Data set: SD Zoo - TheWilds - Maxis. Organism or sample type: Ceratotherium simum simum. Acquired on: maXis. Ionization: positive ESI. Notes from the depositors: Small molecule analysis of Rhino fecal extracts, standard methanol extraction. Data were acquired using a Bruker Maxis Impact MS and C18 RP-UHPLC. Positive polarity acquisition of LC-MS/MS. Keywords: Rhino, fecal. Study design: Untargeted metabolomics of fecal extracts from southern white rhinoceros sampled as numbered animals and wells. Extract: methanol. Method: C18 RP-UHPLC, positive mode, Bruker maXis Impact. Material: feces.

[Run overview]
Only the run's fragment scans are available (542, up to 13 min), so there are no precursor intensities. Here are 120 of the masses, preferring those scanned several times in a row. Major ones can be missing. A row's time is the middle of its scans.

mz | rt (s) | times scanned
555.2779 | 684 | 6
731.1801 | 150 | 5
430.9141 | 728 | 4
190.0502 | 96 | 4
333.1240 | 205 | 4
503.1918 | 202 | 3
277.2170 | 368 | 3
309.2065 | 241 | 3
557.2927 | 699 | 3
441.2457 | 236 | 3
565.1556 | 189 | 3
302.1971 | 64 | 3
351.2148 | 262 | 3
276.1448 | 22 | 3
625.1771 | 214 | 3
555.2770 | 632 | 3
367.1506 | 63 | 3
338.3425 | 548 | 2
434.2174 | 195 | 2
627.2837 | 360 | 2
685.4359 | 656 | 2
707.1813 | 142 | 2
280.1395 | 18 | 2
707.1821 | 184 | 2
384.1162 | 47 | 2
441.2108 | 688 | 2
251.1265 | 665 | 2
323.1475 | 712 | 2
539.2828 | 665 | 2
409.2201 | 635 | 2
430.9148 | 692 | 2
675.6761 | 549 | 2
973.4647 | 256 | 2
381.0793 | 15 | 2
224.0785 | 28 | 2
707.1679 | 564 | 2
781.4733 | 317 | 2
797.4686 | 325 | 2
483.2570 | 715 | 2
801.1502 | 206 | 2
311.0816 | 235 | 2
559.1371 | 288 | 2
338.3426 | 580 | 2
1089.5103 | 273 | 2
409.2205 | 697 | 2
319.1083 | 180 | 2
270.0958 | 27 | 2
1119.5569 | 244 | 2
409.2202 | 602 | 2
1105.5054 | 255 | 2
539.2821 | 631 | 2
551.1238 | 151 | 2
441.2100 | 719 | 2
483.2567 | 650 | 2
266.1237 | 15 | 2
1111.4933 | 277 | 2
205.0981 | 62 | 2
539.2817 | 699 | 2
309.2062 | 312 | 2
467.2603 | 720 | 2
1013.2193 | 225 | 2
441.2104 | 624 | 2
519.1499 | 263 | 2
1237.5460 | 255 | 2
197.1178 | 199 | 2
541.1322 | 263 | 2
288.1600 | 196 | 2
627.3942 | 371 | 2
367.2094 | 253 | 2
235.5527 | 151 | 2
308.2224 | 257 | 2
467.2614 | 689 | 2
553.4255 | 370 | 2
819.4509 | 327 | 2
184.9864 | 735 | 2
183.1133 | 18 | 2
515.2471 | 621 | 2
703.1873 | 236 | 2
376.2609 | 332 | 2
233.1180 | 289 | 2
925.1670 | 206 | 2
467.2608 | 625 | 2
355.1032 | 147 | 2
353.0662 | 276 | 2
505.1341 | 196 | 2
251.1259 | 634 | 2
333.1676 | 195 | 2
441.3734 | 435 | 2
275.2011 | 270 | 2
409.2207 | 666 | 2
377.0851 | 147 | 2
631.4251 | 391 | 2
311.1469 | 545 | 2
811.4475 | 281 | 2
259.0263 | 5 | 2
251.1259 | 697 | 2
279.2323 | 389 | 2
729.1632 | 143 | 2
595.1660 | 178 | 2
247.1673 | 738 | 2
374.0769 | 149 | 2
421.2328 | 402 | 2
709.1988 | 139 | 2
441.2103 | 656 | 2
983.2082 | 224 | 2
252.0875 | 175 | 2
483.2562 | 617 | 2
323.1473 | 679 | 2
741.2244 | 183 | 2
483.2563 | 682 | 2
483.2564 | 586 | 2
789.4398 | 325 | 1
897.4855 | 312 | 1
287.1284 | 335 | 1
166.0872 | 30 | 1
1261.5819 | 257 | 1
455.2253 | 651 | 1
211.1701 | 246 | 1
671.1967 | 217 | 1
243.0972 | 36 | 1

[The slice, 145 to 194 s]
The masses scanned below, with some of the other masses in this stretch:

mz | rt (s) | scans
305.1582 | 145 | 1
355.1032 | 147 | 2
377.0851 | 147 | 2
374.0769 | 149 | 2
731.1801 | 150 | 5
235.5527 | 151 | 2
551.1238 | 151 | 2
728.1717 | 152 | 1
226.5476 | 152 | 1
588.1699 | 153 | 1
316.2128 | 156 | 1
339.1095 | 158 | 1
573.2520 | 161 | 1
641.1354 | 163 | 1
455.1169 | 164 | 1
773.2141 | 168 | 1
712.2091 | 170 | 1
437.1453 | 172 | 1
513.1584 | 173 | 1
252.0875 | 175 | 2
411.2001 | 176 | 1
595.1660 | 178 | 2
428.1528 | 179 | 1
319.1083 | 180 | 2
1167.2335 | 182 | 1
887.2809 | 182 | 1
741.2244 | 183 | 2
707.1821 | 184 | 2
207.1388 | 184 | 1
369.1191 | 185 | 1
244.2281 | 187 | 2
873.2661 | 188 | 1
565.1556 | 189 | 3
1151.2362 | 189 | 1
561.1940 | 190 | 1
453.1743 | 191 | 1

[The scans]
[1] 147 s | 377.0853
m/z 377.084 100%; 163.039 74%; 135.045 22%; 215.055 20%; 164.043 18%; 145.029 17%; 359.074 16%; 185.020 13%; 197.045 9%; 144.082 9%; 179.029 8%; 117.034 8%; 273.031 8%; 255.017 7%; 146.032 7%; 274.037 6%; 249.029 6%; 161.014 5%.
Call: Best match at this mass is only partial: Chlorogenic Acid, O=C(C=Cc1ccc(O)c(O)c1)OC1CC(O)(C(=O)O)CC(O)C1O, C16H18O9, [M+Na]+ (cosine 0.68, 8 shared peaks). Low-mass fragments fit 144.082 C10H10N+.

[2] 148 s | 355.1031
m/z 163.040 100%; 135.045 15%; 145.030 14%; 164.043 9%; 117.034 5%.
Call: Putatively Chlorogenic Acid (C16H18O9, [M+H]+): O=C(C=Cc1ccc(O)c(O)c1)OC1CC(O)(C(=O)O)CC(O)C1O The isomer Cryptochlorogenic acid (O=C(C=Cc1ccc(O)c(O)c1)OC1C(O)CC(O)(C(=O)O)CC1O) fits about as well. (Organic oxygen compounds / Organooxygen compounds).
Annotated peaks:
  117.034 C8H5O+
  135.045 C8H7O2+
  145.030 C9H5O2+
  163.040 C9H7O3+

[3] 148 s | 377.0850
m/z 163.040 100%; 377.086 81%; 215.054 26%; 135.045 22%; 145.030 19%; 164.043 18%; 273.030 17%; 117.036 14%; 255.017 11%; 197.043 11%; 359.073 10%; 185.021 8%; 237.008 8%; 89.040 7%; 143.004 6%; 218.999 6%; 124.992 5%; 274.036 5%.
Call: Elutes with scan 2, and together they fit one molecule, C16H18O9, as [M+H]+ there and [M+Na]+ here. Tentatively Chlorogenic Acid, O=C(C=Cc1ccc(O)c(O)c1)OC1CC(O)(C(=O)O)CC(O)C1O (C16H18O9, [M+Na]+). (p = 0.54).
Annotated peaks:
  135.045 C8H7O2+
  145.030 C9H5O2+
  163.040 C9H7O3+
  185.021 C9H6NaO3+
  197.043 C7H10NaO5+
  215.054 C7H12NaO6+
  377.086 precursor
Ranked candidates for C16H18O9 [M+Na]+:
  Chlorogenic Acid, O=C(C=Cc1ccc(O)c(O)c1)OC1CC(O)(C(=O)O)CC(O)C1O 54%
  Cryptochlorogenic acid, O=C(C=Cc1ccc(O)c(O)c1)OC1C(O)CC(O)(C(=O)O)CC1O 13%
  1-Caffeoylquinic acid, O=C(C=Cc1ccc(O)c(O)c1)OC1(C(=O)O)CC(O)C(O)C(O)C1 5%
  something else 28%

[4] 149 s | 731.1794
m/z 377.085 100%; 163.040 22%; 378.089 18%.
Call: Elutes with scan 2, and the two masses fit one molecule, C16H18O9, as [M+H]+ there and [2M+Na]+ here. So this ion is probably C32H36NaO18+.
Annotated peaks:
  163.040 C9H7O3+

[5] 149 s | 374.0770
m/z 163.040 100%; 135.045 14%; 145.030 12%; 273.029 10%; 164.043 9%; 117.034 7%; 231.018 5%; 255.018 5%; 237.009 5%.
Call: Unknown.

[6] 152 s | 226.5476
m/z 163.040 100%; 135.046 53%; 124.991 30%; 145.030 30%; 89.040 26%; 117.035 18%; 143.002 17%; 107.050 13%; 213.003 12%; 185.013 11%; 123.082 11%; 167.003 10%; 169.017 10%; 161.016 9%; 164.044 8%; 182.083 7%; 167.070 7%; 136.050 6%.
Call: No annotation.

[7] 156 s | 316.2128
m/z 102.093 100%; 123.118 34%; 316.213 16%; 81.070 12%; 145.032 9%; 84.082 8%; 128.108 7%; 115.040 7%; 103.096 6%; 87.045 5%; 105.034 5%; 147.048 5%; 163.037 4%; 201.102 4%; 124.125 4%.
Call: Likely formula C16H29NO5 ([M+H]+, ion C16H30NO5+). (p = 0.88).
Annotated peaks:
  81.070 C6H9+
  84.082 C5H10N+
  87.045 C4H7O2+
  102.093 C5H12NO+
  105.034 C7H5O+
  115.040 C5H7O3+
  123.118 C9H15+
  128.108 C7H14NO+
  316.213 precursor
Ranked candidates for C16H29NO5 [M+H]+:
  COC(=O)CCC(=O)OCCN1C(C)(C)CC(O)CC1(C)C 11%
  CC1(C)CC(OC(=O)CCCC(=O)O)CC(C)(C)N1CCO (in silico) 3%
  COC(=O)CCC(=O)OC1CC(C)(C)N(CCO)C(C)(C)C1 (in silico) 3%
  something else 83%

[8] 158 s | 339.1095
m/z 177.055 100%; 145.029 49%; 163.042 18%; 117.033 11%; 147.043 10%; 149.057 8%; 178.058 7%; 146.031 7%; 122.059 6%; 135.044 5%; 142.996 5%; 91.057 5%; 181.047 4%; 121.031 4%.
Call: Best ion formula, uncertain: C16H19O8+. A better scan would help confirm this. (p = 0.86).
Annotated peaks:
  117.033 C8H5O+
  135.044 C8H7O2+
  145.029 C9H5O2+
  177.055 C10H9O3+

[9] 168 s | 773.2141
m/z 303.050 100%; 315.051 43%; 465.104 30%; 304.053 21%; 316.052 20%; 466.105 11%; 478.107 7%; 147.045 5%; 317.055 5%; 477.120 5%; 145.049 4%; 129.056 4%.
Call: [M+H]+ of C33H40O21; a weak lead is CC1OC(OCC2OC(Oc3cc(O)c4c(=O)c(OC5OC(CO)C(O)C(O)C5O)c(-c5ccc(O)c(O)c5)oc4c3)C(O)C(O)C2O)C(O)C(O)C1O or something close to it. (p = 0.53).
Annotated peaks:
  129.056 C6H9O3+
  147.045 C9H7O2+
  303.050 C15H11O7+
  315.051 C16H11O7+
  465.104 C21H21O12+

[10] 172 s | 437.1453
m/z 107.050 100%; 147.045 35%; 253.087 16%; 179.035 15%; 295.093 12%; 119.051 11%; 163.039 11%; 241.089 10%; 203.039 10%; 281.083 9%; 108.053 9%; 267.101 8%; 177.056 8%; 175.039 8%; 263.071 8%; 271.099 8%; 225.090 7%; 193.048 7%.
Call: Likely formula C21H24O10 ([M+H]+, ion C21H25O10+). A better scan would help confirm this. (p = 0.73).
Annotated peaks:
  107.050 C7H7O+
  119.051 C8H7O+
  147.045 C9H7O2+
  175.039 C10H7O3+
  177.056 C10H9O3+
  179.035 C9H7O4+
  241.089 C15H13O3+
  253.087 C16H13O3+
  271.099 C16H15O4+

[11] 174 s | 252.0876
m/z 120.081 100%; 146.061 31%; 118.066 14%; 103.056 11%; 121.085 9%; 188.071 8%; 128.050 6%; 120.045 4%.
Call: Tentatively n-carboxyacetyl-d-phenylalanine, O=C(O)CC(=O)NC(Cc1ccccc1)C(=O)O (C12H13NO5, [M+H]+). (p = 0.51).
Annotated peaks:
  103.056 C8H7+
  118.066 C8H8N+
  120.045 C7H6NO+
  120.081 C8H10N+
  128.050 C9H6N+
  146.061 C9H8NO+
  188.071 C11H10NO2+ loss of CH2O2 + H2O
Ranked candidates for C12H13NO5 [M+H]+:
  n-carboxyacetyl-d-phenylalanine, O=C(O)CC(=O)NC(Cc1ccccc1)C(=O)O 51%
  something else 49%

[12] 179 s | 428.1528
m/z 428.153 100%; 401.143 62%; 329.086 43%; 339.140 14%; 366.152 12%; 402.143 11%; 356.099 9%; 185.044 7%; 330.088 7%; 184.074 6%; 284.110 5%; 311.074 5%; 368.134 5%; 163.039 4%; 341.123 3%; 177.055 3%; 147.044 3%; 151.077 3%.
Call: Likely formula C17H27NO10 ([M+Na]+, ion C17H27NNaO10+). (p = 0.96).
Annotated peaks:
  147.044 C9H7O2+
  151.077 C9H11O2+
  185.044 C6H10NaO5+
  311.074 C12H16NaO8+
  329.086 C12H18NaO9+ loss of C5H9NO
  341.123 C14H22NaO8+ loss of C3H5NO2
  368.134 C15H23NNaO8+ loss of C2H4O2
  401.143 C16H26NaO10+ loss of HCN
  428.153 precursor
Ranked candidates for C17H27NO10 [M+Na]+:
  CC(C)C(C#N)OC1OC(COC(=O)CC(C)(O)CC(=O)O)C(O)C(O)C1O (in silico) 9%
  CCC(C)(C#N)OC1OC(COC(=O)CC(C)(O)CC(=O)O)C(O)C(O)C1O (in silico) 9%
  something else 82%

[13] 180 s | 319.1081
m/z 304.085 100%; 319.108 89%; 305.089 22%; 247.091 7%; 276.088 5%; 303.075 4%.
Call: Best ion formula, uncertain: C19H15N2O3+. (p = 0.73).
Annotated peaks:
  304.085 C18H12N2O3+•
  319.108 precursor

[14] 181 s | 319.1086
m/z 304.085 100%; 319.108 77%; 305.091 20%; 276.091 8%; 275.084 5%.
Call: Best ion formula, uncertain: C19H15N2O3+. (p = 0.73).
Annotated peaks:
  275.084 C17H11N2O2+ loss of C2H4O
  304.085 C18H12N2O3+•
  319.108 precursor

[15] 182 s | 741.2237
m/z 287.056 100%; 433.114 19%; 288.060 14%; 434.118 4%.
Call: Likely formula C33H40O19 ([M+H]+, ion C33H41O19+). (p = 1.00). Likely class: Flavonoids.
Annotated peaks:
  287.056 C15H11O6+
  433.114 C21H21O10+
Ranked candidates for C33H40O19 [M+H]+:
  CC1OC(Oc2cc(O)c3c(=O)c(OC4OC(C)C(O)C(O)C4OC4OC(CO)C(O)C(O)C4O)c(-c4ccc(O)cc4)oc3c2)C(O)C(O)C1O 13%
  CC1OC(Oc2cc(O)c3c(=O)c(OC4OC(C)C(OC5OC(CO)C(O)C(O)C5O)C(O)C4O)c(-c4ccc(O)cc4)oc3c2)C(O)C(O)C1O 13%
  Kaempferol-3-Glucoside-2''-Rhamnoside-7-Rhamnoside, CC1OC(Oc2cc(O)c3c(=O)c(OC4OC(CO)C(O)C(O)C4OC4OC(C)C(O)C(O)C4O)c(-c4ccc(O)cc4)oc3c2)C(O)C(O)C1O 8%
  CC1OC(Oc2c(-c3ccc(O)cc3)oc3cc(OC4OC(CO)C(O)C(O)C4OC4OC(C)C(O)C(O)C4O)cc(O)c3c2=O)C(O)C(O)C1O 8%
  something else 58%

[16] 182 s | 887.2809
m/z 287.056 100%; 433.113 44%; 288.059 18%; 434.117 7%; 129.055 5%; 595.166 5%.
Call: [M+H]+ of C39H50O23; a weak lead is Astrasikokioside I, CC1OC(OCC2OC(Oc3c(-c4ccc(O)cc4)oc4cc(OC5OC(C)C(O)C(O)C5O)cc(O)c4c3=O)C(OC3OC(C)C(O)C(O)C3O)C(O)C2O)C(O)C(O)C1O or something close to it. (p = 0.53).
Annotated peaks:
  129.055 C6H9O3+
  287.056 C15H11O6+
  433.113 C21H21O10+
  595.166 C27H31O15+
Ranked candidates for C39H50O23 [M+H]+:
  Astrasikokioside I, CC1OC(OCC2OC(Oc3c(-c4ccc(O)cc4)oc4cc(OC5OC(C)C(O)C(O)C5O)cc(O)c4c3=O)C(OC3OC(C)C(O)C(O)C3O)C(O)C2O)C(O)C(O)C1O 18%
  Kaempferol 3-isorhamninoside-7-rhamnoside, CC1OC(Oc2cc(O)c3c(=O)c(OC4OC(COC5OC(C)C(OC6OC(C)C(O)C(O)C6O)C(O)C5O)C(O)C(O)C4O)c(-c4ccc(O)cc4)oc3c2)C(O)C(O)C1O 7%
  CC1OC(Oc2cc(O)c3c(=O)c(OC4OC(COC5OC(C)C(O)C(O)C5OC5OC(C)C(O)C(O)C5O)C(O)C(O)C4O)c(-c4ccc(O)cc4)oc3c2)C(O)C(O)C1O 5%
  something else 70%

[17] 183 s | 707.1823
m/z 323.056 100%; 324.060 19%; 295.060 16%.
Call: Best ion formula, uncertain: C32H35O18+. (p = 0.80).
Annotated peaks:
  323.056 C18H11O6+

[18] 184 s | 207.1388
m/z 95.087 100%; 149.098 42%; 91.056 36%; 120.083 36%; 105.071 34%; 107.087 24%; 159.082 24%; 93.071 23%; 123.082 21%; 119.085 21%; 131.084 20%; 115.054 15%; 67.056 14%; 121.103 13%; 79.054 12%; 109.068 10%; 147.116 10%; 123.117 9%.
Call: Low-mass fragments fit 123.117 C9H15+, 123.082 C8H11O+, 107.087 C8H11+, 105.071 C8H9+, 95.087 C7H11+, 93.071 C7H9+, 79.054 C6H7+.

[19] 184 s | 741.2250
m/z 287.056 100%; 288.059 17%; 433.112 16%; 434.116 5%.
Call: Likely formula C33H40O19 ([M+H]+, ion C33H41O19+). (p = 1.00). Likely class: Flavonoids.
Annotated peaks:
  287.056 C15H11O6+
Ranked candidates for C33H40O19 [M+H]+:
  CC1OC(Oc2cc(O)c3c(=O)c(OC4OC(C)C(O)C(O)C4OC4OC(CO)C(O)C(O)C4O)c(-c4ccc(O)cc4)oc3c2)C(O)C(O)C1O 13%
  CC1OC(Oc2cc(O)c3c(=O)c(OC4OC(C)C(OC5OC(CO)C(O)C(O)C5O)C(O)C4O)c(-c4ccc(O)cc4)oc3c2)C(O)C(O)C1O 13%
  Kaempferol-3-Glucoside-2''-Rhamnoside-7-Rhamnoside, CC1OC(Oc2cc(O)c3c(=O)c(OC4OC(CO)C(O)C(O)C4OC4OC(C)C(O)C(O)C4O)c(-c4ccc(O)cc4)oc3c2)C(O)C(O)C1O 8%
  CC1OC(Oc2c(-c3ccc(O)cc3)oc3cc(OC4OC(CO)C(O)C(O)C4OC4OC(C)C(O)C(O)C4O)cc(O)c3c2=O)C(O)C(O)C1O 8%
  something else 58%

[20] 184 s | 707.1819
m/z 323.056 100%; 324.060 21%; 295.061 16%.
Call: Likely formula C32H34O18 ([M+H]+, ion C32H35O18+). (p = 0.80).
Annotated peaks:
  295.061 C17H11O5+
  323.056 C18H11O6+
Ranked candidates for C32H34O18 [M+H]+:
  O=C(C=Cc1cc(O)c2c(c1)C(C(=O)OC1CC(O)(C(=O)O)CC(O)C1O)C(c1ccc(O)c(O)c1)O2)OC1CC(O)(C(=O)O)CC(O)C1O 15%
  O=C(OC1CC(O)(C(=O)O)CC(O)C1O)C1=Cc2cc(O)c(O)cc2C(c2ccc(O)c(O)c2)C1C(=O)OC1CC(O)(C(=O)O)CC(O)C1O 14%
  O=C(C=Cc1cc(O)c(O)c(-c2cc(C=CC(=O)OC3CC(O)(C(=O)O)CC(O)C3O)cc(O)c2O)c1)OC1CC(O)(C(=O)O)CC(O)C1O 9%
  O=C(C=Cc1ccc(O)c2c1C(C(=O)OC1CC(O)(C(=O)O)CC(O)C1O)C(c1ccc(O)c(O)c1)O2)OC1CC(O)(C(=O)O)CC(O)C1O 7%
  O=C(C=Cc1cc(O)c(O)cc1-c1cc(O)c(O)cc1C=CC(=O)OC1CC(O)(C(=O)O)CC(O)C1O)OC1CC(O)(C(=O)O)CC(O)C1O 7%
  something else 48%

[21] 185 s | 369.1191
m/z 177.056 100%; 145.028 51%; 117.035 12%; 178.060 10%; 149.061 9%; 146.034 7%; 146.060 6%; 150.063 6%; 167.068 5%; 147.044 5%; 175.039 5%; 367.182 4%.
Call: [M+H]+ of C17H20O9: 3-O-Feruloylquinic acid, COc1cc(C=CC(=O)OC2CC(O)(C(=O)O)CC(O)C2O)ccc1O, or an isomer much like it. (p = 0.93). Likely class: Organooxygen compounds.
Annotated peaks:
  117.035 C8H5O+
  145.028 C9H5O2+
  149.061 C9H9O2+
  175.039 C10H7O3+
  177.056 C10H9O3+
Ranked candidates for C17H20O9 [M+H]+:
  3-O-Feruloylquinic acid, COc1cc(C=CC(=O)OC2CC(O)(C(=O)O)CC(O)C2O)ccc1O 33%
  COc1ccc(C=CC(=O)OC2CC(O)(C(=O)O)CC(O)C2O)cc1O 8%
  4-Feruloylquinic acid, COc1cc(C=CC(=O)OC2C(O)CC(O)(C(=O)O)CC2O)ccc1O 4%
  something else 55%

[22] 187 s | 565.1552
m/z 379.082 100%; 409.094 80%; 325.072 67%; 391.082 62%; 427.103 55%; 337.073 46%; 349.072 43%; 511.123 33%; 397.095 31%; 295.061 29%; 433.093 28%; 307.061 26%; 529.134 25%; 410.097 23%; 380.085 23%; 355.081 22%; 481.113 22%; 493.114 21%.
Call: Ion formula C26H29O14+; adduct and structure open.

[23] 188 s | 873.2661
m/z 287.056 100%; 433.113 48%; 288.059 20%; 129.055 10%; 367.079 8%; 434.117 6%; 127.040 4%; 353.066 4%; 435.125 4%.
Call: Ion formula C38H49O23+; adduct and structure open. (p = 1.00). Likely class: Flavonoids.
Annotated peaks:
  127.040 C6H7O3+
  129.055 C6H9O3+
  287.056 C15H11O6+
  353.066 C19H13O7+
  433.113 C21H21O10+
  435.125 C28H19O5+

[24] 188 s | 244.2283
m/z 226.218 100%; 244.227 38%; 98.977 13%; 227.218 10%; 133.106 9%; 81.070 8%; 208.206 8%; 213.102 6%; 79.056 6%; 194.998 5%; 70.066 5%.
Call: Likely formula C14H29NO2 ([M+H]+, ion C14H30NO2+). (p = 0.78).
Annotated peaks:
  70.066 C4H8N+
  79.056 C6H7+
  81.070 C6H9+
  208.206 C14H26N+ loss of 2 H2O
  226.218 C14H28NO+ loss of H2O
  244.227 precursor
Ranked candidates for C14H29NO2 [M+H]+:
  3-dehydrotetradecasphinganine, CCCCCCCCCCCC(=O)C(N)CO 8%
  CCCCCCCC(O)CC(=O)NCC(C)C (in silico) 6%
  N-[(10R)-10-hydroxydodecyl]acetamide, CCC(O)CCCCCCCCCNC(C)=O 6%
  something else 80%

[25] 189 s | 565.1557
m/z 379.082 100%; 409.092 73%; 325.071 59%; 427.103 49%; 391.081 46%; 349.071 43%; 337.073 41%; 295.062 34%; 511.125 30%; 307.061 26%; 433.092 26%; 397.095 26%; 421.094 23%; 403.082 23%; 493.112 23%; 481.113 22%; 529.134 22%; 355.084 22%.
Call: Ion formula C26H29O14+; adduct and structure open.

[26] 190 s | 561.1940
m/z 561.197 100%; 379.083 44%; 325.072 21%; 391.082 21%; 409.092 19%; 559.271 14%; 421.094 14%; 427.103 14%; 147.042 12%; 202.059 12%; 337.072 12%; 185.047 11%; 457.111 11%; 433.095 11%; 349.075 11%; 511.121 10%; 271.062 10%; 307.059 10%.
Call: Likely formula C26H34O12 ([M+Na]+, ion C26H34NaO12+).

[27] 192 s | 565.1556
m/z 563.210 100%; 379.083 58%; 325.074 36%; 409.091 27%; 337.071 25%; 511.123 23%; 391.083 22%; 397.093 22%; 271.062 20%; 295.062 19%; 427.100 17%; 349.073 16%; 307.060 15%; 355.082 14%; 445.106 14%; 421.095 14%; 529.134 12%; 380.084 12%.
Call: Ion formula C26H29O14+; adduct and structure open.

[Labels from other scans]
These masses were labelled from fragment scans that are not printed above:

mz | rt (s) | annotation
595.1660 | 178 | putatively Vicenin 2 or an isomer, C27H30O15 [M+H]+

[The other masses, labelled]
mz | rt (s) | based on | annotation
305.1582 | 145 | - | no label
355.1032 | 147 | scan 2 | putatively Chlorogenic Acid or an isomer, C16H18O9 [M+H]+
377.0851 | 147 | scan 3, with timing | probably [M+Na]+ of the molecule that gives 355.1032 (putatively Chlorogenic Acid or an isomer)
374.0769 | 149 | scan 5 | no label
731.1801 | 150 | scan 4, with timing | probably [2M+Na]+ of the molecule that gives 355.1032 (putatively Chlorogenic Acid or an isomer)
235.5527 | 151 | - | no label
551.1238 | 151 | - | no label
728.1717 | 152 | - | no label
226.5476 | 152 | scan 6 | no label
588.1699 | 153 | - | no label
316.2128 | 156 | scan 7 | probably C16H29NO5 [M+H]+
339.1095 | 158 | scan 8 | tentatively C16H19O8+
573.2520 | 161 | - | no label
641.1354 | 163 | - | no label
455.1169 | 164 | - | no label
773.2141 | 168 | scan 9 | tentatively CC1OC(OCC2OC(Oc3cc(O)c4c(=O)c(OC5OC(CO)C(O)C(O)C5O)c(-c5ccc(O)c(O)c5)oc4c3)C(O)C(O)C2O)C(O)C(O)C1O or an isomer, C33H40O21 [M+H]+
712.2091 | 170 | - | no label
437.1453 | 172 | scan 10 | probably C21H24O10 [M+H]+
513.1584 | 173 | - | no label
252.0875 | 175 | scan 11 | tentatively n-carboxyacetyl-d-phenylalanine, C12H13NO5 [M+H]+
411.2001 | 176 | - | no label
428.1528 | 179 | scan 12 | probably C17H27NO10 [M+Na]+
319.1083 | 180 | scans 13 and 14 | tentatively C19H15N2O3+
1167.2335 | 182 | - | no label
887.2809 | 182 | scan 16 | tentatively Astrasikokioside I or an isomer, C39H50O23 [M+H]+
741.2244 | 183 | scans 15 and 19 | probably C33H40O19 [M+H]+
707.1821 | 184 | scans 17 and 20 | probably C32H34O18 [M+H]+
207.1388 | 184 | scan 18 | no label
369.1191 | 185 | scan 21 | 3-O-Feruloylquinic acid or an isomer, C17H20O9 [M+H]+
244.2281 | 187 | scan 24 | probably C14H29NO2 [M+H]+
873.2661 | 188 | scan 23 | C38H49O23+
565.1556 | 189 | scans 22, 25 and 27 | probably C26H29O14+
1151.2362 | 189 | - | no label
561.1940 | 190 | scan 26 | probably C26H34O12 [M+Na]+
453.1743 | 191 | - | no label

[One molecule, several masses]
- At 147 s, 3 masses probably come from one molecule, putatively Chlorogenic Acid or an isomer (C16H18O9): 355.1032 [M+H]+, 377.0851 [M+Na]+ and 731.1801 [2M+Na]+.